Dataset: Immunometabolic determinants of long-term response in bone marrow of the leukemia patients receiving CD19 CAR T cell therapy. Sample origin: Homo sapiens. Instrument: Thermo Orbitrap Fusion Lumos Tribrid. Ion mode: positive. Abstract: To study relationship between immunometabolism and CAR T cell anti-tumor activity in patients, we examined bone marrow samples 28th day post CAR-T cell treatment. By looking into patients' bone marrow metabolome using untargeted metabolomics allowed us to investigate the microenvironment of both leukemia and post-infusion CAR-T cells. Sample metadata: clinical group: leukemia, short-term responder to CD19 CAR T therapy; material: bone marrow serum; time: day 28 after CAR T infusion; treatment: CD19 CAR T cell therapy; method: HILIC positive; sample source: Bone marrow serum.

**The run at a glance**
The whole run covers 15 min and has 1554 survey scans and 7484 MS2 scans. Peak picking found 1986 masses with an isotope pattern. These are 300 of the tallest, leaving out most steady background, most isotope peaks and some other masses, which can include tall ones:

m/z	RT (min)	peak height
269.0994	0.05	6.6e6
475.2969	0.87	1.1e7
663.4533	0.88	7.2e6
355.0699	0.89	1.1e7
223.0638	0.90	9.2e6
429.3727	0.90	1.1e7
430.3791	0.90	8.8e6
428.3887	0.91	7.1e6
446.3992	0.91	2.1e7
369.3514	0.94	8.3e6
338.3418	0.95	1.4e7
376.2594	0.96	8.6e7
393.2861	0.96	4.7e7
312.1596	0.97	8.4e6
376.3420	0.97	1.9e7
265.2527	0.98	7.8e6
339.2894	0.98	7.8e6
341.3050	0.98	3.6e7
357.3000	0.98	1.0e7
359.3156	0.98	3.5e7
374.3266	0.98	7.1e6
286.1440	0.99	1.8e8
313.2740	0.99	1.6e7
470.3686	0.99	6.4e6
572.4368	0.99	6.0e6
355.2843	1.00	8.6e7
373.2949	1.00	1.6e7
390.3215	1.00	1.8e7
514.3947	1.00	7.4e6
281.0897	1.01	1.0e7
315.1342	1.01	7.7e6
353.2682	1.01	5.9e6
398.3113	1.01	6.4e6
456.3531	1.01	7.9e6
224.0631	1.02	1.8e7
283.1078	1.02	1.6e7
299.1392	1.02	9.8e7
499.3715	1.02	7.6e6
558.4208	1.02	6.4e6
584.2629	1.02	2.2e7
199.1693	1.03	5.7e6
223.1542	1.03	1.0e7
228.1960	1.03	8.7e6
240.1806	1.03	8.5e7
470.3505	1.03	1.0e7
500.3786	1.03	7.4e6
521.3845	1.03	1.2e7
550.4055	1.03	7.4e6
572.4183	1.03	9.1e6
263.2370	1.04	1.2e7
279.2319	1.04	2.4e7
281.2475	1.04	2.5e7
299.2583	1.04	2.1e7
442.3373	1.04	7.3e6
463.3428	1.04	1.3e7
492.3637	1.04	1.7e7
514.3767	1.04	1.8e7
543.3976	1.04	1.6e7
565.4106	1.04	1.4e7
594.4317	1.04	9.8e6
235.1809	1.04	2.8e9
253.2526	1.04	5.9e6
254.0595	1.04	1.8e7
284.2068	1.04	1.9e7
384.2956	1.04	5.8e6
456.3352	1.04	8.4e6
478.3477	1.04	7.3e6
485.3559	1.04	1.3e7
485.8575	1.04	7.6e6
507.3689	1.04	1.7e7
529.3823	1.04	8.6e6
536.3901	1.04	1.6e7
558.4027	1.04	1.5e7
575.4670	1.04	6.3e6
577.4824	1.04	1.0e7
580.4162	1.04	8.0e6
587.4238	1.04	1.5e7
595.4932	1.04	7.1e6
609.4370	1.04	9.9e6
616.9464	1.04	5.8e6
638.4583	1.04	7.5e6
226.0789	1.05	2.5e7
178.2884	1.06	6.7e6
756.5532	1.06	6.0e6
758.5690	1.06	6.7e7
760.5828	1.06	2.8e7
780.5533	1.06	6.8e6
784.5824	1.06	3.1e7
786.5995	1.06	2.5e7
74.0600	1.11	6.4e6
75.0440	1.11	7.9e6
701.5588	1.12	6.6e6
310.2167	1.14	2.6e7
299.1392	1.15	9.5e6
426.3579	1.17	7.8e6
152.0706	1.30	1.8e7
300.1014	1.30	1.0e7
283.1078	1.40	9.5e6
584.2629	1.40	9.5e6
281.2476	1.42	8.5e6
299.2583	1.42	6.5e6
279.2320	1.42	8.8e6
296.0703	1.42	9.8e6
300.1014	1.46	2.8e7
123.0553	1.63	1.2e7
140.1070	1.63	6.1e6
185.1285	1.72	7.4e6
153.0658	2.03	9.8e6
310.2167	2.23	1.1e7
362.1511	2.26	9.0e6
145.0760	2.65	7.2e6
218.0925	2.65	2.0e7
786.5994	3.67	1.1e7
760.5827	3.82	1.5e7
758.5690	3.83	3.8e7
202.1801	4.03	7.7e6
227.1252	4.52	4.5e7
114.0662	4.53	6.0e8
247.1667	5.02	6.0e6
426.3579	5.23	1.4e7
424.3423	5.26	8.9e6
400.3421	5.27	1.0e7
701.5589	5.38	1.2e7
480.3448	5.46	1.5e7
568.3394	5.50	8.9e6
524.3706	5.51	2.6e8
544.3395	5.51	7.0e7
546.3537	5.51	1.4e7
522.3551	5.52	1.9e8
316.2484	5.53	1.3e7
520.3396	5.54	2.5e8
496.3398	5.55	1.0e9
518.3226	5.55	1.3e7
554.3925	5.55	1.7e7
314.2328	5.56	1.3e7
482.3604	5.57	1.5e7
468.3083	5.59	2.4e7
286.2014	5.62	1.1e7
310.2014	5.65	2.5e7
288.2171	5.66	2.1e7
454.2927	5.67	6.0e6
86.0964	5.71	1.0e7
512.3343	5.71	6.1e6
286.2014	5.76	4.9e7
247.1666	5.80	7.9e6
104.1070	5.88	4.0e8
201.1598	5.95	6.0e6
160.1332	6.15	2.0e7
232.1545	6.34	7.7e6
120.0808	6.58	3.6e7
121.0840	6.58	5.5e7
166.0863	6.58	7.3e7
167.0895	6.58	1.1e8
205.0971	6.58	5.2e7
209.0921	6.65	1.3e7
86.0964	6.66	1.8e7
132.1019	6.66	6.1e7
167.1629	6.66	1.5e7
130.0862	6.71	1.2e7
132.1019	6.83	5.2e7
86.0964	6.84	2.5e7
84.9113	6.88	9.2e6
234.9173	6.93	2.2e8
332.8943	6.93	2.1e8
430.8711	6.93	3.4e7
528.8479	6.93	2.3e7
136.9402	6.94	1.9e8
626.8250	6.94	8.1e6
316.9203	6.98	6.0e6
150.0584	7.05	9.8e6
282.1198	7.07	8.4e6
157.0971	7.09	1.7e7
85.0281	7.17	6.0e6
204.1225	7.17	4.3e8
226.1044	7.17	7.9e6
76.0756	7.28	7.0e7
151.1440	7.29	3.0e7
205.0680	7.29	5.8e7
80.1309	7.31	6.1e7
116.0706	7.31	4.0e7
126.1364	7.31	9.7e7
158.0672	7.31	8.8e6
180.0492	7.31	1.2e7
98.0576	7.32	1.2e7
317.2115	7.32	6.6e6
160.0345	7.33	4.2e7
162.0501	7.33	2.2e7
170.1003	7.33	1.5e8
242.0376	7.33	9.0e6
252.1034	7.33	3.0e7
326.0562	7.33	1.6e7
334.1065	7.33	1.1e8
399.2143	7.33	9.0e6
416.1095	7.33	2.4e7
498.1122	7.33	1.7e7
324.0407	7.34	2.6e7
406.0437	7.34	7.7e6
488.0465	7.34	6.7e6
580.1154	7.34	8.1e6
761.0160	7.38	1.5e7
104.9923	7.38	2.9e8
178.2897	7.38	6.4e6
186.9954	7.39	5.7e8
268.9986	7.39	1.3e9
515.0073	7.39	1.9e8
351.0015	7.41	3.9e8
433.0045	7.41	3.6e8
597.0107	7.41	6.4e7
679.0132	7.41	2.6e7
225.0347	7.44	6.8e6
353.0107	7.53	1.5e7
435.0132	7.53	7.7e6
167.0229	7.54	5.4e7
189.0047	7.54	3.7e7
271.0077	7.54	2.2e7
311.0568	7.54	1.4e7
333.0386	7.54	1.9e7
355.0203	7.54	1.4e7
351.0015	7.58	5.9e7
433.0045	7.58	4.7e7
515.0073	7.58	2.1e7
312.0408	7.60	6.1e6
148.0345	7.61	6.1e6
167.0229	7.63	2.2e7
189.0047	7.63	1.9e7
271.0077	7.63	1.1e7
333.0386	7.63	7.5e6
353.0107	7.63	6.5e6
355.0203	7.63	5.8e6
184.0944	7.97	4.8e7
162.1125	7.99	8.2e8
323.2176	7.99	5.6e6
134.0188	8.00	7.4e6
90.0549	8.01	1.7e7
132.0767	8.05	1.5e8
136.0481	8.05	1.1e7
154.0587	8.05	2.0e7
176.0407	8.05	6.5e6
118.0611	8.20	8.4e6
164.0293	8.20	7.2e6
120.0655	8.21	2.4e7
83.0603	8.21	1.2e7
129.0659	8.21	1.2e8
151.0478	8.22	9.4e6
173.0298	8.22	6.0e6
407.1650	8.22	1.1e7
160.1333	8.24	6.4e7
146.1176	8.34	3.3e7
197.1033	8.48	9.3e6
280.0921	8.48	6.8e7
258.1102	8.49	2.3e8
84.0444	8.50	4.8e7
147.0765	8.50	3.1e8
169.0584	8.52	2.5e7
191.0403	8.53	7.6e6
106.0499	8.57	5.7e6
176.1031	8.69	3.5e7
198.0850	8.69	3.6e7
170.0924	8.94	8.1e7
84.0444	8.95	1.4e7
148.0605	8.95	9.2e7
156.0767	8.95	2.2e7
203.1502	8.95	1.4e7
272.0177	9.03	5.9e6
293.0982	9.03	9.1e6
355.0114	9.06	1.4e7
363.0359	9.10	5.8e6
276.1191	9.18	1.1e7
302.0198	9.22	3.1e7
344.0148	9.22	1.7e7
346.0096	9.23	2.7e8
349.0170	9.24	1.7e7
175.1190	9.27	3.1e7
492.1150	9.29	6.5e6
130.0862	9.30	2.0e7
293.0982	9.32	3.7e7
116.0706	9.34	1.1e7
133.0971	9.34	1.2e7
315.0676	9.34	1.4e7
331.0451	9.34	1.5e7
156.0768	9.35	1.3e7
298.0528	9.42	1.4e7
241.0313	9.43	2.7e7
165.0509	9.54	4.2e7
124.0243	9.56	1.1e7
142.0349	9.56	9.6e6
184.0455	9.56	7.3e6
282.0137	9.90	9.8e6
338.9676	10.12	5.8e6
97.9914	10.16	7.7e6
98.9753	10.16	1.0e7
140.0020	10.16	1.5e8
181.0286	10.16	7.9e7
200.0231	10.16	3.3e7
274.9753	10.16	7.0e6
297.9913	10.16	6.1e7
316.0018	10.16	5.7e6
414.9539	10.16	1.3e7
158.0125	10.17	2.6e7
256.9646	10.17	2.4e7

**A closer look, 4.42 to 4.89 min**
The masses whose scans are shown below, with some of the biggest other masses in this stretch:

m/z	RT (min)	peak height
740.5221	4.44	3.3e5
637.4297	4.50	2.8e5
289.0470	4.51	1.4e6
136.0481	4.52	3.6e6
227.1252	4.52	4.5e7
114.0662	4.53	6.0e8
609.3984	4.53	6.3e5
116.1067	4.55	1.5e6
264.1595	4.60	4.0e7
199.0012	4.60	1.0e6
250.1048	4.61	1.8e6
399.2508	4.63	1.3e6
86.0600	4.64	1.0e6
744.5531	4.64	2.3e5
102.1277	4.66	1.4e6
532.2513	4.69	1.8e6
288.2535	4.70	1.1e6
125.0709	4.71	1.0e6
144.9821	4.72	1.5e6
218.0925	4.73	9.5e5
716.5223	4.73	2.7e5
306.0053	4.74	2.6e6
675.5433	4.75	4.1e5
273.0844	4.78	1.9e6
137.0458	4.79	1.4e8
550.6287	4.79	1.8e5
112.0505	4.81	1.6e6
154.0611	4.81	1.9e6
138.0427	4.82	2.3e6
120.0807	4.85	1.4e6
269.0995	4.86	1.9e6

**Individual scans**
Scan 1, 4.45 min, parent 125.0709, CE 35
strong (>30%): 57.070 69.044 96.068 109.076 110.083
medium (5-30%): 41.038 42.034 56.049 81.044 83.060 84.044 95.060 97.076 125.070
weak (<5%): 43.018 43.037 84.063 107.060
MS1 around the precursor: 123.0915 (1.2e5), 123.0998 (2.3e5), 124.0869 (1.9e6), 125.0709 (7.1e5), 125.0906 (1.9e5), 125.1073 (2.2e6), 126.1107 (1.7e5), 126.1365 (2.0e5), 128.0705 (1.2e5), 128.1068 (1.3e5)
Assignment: Fragments: 69.044 C3H5N2+, 57.070 C4H9+. Likely formula C6H8N2O ([M+H]+, ion C6H9N2O+). Estimated probability 0.82. The spectrum may be mixed.
Candidates, with the chance of each:
  Cn1cnc(CC=O)c1 as [M+H]+ 0.09
  1-(1H-imidazol-3-ium-3-yl)propan-2-one, CC(=O)C[n+]1cc[nH]c1 as [M+H]+ 0.07
  something else 0.84

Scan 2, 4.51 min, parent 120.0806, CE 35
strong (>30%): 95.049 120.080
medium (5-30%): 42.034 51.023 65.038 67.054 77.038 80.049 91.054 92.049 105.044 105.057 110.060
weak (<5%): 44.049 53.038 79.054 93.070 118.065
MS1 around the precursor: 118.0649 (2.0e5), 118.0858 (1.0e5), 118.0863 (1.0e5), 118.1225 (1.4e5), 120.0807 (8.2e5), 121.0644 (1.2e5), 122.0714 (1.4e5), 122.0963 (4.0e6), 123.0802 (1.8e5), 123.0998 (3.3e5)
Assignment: Mass differences fit HCN to 93.070, C2H4 to 92.049, C6H6 to 42.034. Ion formula C8H10N+; adduct and structure open. Estimated probability 1.00. Class: Pyridines and derivatives.

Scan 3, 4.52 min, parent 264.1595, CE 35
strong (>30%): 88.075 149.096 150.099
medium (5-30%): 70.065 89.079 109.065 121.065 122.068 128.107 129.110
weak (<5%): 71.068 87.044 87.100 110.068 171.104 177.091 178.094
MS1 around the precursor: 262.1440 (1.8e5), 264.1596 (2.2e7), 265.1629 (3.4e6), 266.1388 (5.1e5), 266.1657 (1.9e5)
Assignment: Fragment formulas: 149.096 C10H13O+, 128.107 C7H14NO+, 121.065 C8H9O+, 109.065 C7H9O+, 88.075 C4H10NO+, 70.065 C4H8N+. Likely formula C15H21NO3 ([M+H]+, ion C15H22NO3+). Estimated probability 0.96.
Candidates for C15H21NO3 [M+H]+, with the chance of each:
  1-(4-methoxyphenyl)-2-methyl-2-morpholin-4-ylpropan-1-one, COc1ccc(C(=O)C(C)(C)N2CCOCC2)cc1 0.27
  1-(3-methoxyphenyl)-2-methyl-2-morpholin-4-ylpropan-1-one, COc1cccc(C(=O)C(C)(C)N2CCOCC2)c1 0.05
  2-(4-methoxyphenyl)-2-methyl-1-morpholin-4-ylpropan-1-one, COc1ccc(C(C)(C)C(=O)N2CCOCC2)cc1 0.04
  something else 0.64

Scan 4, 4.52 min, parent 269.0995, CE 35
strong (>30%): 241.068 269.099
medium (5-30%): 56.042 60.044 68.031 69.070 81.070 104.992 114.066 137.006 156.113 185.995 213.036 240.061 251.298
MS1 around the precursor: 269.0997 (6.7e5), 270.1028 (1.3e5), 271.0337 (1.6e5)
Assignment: Mass differences fit C2H4 to 241.068, C4H8 to 213.036. [M+H]+ of C17H16OS; best candidate, uncertain: 2,4-Diethyl-thioxanthen-9-one, CCc1cc(CC)c2sc3ccccc3c(=O)c2c1.

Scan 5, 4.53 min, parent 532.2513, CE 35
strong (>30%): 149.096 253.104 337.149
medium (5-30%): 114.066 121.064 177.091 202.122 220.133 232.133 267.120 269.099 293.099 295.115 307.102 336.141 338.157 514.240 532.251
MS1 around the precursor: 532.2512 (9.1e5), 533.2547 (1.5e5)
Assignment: Mass differences fit H2O to 514.240. Fragments with one fitting formula: 149.096 C10H13O+, 121.064 C8H9O+. Candidate ion formulas, none certain: C26H39NNaO9+ 0.61; C32H38NO4S+ 0.12. Top candidate: [M+Na]+ of C26H39NO9. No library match.

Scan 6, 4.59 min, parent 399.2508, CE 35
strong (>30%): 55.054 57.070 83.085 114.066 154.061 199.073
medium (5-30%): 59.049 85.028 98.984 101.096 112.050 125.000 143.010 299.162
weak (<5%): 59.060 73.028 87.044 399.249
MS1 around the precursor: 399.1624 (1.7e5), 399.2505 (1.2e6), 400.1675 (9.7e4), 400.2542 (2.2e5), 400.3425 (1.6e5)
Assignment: [M+H]+ of C18H39O7P; best candidate, uncertain: Tri(butoxyethyl)phosphate, CCCCOCCOP(=O)(OCCOCCCC)OCCOCCCC. Estimated probability 0.52. Class: Organic phosphoric acids and derivatives.
Candidates for C18H39O7P [M+H]+, with the chance of each:
  Tri(butoxyethyl)phosphate, CCCCOCCOP(=O)(OCCOCCCC)OCCOCCCC 0.52
  something else 0.48

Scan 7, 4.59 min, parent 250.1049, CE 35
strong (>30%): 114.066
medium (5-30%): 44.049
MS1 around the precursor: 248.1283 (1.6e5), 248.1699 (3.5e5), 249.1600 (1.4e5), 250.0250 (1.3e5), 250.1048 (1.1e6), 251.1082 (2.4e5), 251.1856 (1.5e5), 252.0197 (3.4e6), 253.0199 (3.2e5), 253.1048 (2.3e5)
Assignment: Fragments with one fitting formula: 114.066 C4H8N3O+, 44.049 C2H6N+. No confident formula. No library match.

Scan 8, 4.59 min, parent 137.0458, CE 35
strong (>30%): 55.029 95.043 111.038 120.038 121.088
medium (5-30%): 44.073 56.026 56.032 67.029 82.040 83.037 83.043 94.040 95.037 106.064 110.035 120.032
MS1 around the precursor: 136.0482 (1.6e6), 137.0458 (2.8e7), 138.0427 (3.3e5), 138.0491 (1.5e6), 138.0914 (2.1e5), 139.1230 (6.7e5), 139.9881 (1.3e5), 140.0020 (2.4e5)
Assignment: Mass differences fit HCN to 110.035, HNCO to 94.040. Ion formula C5H5N4O+; adduct and structure open. Much of the strong signal is not assigned to this ion.

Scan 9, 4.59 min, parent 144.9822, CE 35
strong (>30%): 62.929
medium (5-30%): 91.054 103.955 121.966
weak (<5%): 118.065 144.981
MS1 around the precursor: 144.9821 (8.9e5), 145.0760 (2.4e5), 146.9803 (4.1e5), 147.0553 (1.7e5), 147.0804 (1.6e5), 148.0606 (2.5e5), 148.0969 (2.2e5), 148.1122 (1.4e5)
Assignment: Likely inorganic or metal-containing ion. Estimated probability 0.80.

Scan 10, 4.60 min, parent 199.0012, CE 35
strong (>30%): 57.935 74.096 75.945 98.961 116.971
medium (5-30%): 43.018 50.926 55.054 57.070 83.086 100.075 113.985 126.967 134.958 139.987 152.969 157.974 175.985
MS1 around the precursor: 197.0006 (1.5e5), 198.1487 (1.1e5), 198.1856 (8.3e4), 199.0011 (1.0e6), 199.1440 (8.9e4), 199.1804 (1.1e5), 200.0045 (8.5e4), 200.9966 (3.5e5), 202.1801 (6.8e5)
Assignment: Likely inorganic or metal-containing ion. Estimated probability 0.80.

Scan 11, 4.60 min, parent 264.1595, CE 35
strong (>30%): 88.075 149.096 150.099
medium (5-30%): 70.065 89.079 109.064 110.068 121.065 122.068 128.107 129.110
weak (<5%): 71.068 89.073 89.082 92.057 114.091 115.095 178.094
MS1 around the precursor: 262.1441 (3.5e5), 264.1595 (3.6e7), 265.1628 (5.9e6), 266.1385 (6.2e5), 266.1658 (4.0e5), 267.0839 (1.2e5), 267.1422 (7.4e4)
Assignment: Likely formula C15H21NO3 ([M+H]+, ion C15H22NO3+). Much of the strong signal is not assigned to this ion.

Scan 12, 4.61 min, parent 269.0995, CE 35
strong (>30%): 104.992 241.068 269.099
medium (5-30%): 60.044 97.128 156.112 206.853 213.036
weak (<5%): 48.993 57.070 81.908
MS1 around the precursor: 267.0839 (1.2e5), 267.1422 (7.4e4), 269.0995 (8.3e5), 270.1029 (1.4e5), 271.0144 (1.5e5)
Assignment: Mass differences fit C2H4 to 241.068, C4H8 to 213.036. Best ion formula, uncertain: C17H17OS+. A better scan would help confirm this.

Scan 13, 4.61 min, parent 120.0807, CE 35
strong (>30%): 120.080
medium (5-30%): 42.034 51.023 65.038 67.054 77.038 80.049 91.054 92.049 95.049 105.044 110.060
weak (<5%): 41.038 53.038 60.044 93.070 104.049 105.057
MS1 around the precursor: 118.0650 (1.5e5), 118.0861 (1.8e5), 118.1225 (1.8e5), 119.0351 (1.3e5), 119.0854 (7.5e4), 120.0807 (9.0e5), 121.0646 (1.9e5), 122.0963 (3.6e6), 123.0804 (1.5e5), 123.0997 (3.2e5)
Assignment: Mass differences fit HCN to 93.070, C2H4 to 92.049, C6H6 to 42.034. Peaks explained: 92.049 C6H6N+, 91.054 C7H7+, 80.049 C5H6N+, 77.038 C6H5+, 65.038 C5H5+, 51.023 C4H3+. Ion formula C8H10N+; adduct and structure open. Estimated probability 1.00. Class: Pyridines and derivatives.

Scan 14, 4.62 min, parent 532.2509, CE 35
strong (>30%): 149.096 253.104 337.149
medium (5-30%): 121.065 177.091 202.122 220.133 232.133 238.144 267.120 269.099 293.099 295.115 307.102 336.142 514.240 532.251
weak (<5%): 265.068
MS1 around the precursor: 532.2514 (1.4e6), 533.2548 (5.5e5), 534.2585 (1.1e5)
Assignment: Fragments with one fitting formula: 149.096 C10H13O+, 121.065 C8H9O+. Candidate ion formulas, none certain: C26H39NNaO9+ 0.42. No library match.

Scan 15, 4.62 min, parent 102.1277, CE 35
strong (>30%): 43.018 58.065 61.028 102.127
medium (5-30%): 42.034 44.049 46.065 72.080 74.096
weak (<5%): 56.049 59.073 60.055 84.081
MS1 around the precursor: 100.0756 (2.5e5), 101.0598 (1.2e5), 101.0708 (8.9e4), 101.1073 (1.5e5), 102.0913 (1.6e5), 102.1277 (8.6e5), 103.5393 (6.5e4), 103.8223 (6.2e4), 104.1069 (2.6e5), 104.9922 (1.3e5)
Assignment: Mass differences fit C2H4 to 74.096, C4H8 to 46.065. Fragment formulas: 74.096 C4H12N+, 72.080 C4H10N+, 58.065 C3H8N+, 46.065 C2H8N+, 44.049 C2H6N+. Likely formula C6H15N ([M+H]+, ion C6H16N+).

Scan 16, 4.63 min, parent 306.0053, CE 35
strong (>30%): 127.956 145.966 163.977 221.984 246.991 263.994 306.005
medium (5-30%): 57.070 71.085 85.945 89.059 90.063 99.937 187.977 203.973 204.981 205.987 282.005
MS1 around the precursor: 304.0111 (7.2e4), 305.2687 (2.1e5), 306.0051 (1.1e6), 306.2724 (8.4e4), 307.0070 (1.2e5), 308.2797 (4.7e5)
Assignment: Likely inorganic or metal-containing ion. Estimated probability 0.80.

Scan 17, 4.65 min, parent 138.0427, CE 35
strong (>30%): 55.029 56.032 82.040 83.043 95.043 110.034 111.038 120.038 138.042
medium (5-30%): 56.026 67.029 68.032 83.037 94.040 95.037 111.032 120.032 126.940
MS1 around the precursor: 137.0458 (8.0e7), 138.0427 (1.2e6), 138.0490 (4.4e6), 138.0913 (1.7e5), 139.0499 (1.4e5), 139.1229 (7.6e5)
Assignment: Fragments with one fitting formula: 94.040 C4H4N3+, 67.029 C3H3N2+, 55.029 C2H3N2+. No confident formula. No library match. The spectrum may be mixed.

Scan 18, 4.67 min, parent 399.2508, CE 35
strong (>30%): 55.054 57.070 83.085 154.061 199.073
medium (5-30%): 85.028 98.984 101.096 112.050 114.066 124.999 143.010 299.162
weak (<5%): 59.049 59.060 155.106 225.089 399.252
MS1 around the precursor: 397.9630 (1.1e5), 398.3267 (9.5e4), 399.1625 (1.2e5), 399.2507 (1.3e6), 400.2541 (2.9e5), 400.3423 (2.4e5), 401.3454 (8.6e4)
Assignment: Peaks explained: 199.073 C6H16O5P+, 57.070 C4H9+, 55.054 C4H7+. [M+H]+ of C18H39O7P; best candidate, uncertain: Tri(butoxyethyl)phosphate, CCCCOCCOP(=O)(OCCOCCCC)OCCOCCCC. Estimated probability 0.53. Class: Organic phosphoric acids and derivatives.
Candidates for C18H39O7P [M+H]+, with the chance of each:
  Tri(butoxyethyl)phosphate, CCCCOCCOP(=O)(OCCOCCCC)OCCOCCCC 0.53
  something else 0.47

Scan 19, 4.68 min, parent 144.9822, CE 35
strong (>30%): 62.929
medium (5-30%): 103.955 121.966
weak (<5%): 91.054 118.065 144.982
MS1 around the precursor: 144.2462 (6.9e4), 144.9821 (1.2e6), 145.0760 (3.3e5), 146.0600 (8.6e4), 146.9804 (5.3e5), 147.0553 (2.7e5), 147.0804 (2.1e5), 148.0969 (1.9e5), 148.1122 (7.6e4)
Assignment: Likely inorganic or metal-containing ion. Estimated probability 0.80.

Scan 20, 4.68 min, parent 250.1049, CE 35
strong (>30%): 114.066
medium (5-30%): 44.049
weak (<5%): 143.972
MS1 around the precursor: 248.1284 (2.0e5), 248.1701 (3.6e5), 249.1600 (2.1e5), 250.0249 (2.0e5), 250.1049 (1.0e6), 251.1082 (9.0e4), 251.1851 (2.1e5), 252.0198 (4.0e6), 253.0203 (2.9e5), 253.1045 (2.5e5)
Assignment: Fragments with one fitting formula: 114.066 C4H8N3O+, 44.049 C2H6N+. No confident formula. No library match.

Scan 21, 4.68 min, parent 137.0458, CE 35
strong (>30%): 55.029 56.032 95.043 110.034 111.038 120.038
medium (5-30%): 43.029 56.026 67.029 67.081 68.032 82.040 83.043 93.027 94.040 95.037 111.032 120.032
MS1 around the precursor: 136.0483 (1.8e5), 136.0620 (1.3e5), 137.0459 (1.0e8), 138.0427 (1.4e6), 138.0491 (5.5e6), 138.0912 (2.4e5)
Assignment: Mass differences fit HCN to 110.034, HNCO to 94.040. Ion formula C5H5N4O+; adduct and structure open. Much of the strong signal is not assigned to this ion.

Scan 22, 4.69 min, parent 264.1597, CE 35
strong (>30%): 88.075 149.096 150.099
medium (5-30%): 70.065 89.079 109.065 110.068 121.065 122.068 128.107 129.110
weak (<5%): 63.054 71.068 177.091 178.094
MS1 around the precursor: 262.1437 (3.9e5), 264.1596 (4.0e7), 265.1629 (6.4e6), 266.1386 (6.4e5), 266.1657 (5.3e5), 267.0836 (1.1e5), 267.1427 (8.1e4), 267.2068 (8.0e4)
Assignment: Likely formula C15H21NO3 ([M+H]+, ion C15H22NO3+). Estimated probability 0.96.
Candidates for C15H21NO3 [M+H]+, with the chance of each:
  1-(4-methoxyphenyl)-2-methyl-2-morpholin-4-ylpropan-1-one, COc1ccc(C(=O)C(C)(C)N2CCOCC2)cc1 0.27
  1-(3-methoxyphenyl)-2-methyl-2-morpholin-4-ylpropan-1-one, COc1cccc(C(=O)C(C)(C)N2CCOCC2)c1 0.05
  2-(4-methoxyphenyl)-2-methyl-1-morpholin-4-ylpropan-1-one, COc1ccc(C(C)(C)C(=O)N2CCOCC2)cc1 0.04
  something else 0.64

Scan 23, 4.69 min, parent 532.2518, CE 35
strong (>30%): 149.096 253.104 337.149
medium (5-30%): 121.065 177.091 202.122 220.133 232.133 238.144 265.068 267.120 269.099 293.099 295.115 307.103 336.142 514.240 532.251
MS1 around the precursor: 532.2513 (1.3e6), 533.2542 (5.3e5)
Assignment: Mass differences fit H2O to 514.240. Fragments with one fitting formula: 149.096 C10H13O+, 121.065 C8H9O+. No confident formula. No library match.

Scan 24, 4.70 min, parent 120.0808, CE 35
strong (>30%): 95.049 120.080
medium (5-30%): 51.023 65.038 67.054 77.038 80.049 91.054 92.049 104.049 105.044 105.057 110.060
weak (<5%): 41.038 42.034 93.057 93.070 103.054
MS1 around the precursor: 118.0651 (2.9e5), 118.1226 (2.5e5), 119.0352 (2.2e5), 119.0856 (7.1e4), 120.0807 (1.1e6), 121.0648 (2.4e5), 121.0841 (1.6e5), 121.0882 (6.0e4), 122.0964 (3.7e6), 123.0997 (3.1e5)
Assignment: Mass differences fit HCN to 93.070, C2H4 to 92.049, C6H6 to 42.034. Ion formula C8H10N+; adduct and structure open. Estimated probability 1.00. Class: Pyridines and derivatives.

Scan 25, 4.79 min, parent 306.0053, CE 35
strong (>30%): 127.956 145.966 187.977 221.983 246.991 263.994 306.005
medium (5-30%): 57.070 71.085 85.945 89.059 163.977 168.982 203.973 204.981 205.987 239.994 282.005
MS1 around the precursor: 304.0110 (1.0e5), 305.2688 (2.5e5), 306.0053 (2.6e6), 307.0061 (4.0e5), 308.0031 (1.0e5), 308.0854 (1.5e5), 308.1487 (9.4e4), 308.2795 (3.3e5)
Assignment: Likely inorganic or metal-containing ion. Estimated probability 0.80.

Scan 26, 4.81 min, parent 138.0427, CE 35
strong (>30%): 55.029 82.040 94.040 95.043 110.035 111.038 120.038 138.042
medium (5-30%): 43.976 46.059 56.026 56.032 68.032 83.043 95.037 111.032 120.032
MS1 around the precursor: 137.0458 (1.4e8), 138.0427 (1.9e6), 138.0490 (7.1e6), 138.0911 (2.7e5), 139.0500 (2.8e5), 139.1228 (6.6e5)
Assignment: Fragments with one fitting formula: 55.029 C2H3N2+. No confident formula. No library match. The spectrum may be mixed.

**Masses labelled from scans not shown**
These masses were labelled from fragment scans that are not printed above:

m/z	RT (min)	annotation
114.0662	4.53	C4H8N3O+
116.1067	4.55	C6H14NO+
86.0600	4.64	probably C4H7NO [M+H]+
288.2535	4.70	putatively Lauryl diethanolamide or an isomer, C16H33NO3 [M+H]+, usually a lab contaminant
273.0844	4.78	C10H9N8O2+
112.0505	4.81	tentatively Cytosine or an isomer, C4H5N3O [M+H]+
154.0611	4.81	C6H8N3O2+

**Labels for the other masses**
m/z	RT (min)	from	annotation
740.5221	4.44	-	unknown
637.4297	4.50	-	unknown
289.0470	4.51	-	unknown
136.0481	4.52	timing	probably [M+Na]+ of the molecule that gives 114.0662 (C4H7N3O)
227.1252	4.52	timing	probably [2M+H]+ of the molecule that gives 114.0662 (C4H7N3O)
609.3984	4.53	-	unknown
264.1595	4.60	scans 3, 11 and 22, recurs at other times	probably C15H21NO3 [M+H]+ (perhaps background, or a peak's tail)
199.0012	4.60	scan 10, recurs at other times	probably an inorganic or metal-containing ion (perhaps background, or a peak's tail)
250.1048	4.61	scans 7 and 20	unknown
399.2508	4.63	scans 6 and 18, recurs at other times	tentatively Tri(butoxyethyl)phosphate, C18H39O7P [M+H]+, usually a lab contaminant (perhaps background, or a peak's tail)
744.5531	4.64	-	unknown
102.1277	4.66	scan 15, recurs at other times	probably C6H15N [M+H]+ (perhaps background, or a peak's tail)
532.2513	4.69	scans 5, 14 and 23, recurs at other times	unknown (perhaps background, or a peak's tail)
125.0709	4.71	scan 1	probably C6H8N2O [M+H]+ (the spectrum may be mixed)
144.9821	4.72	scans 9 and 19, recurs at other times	probably an inorganic or metal-containing ion (perhaps background, or a peak's tail)
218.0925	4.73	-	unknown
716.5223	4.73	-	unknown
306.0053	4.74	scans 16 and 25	probably an inorganic or metal-containing ion
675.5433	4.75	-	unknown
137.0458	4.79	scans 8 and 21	probably C5H5N4O+ (the spectrum may be mixed)
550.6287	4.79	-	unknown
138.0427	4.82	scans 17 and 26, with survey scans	probably an isotope peak of 137.0458
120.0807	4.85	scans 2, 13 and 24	C8H10N+
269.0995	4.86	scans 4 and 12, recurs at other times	tentatively 2,4-Diethyl-thioxanthen-9-one, C17H16OS [M+H]+, usually a lab contaminant (perhaps background, or a peak's tail)

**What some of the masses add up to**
- At 4.53 min, 3 masses probably come from one molecule, C4H7N3O: 114.0662 [M+H]+, 136.0481 [M+Na]+ and 227.1252 [2M+H]+.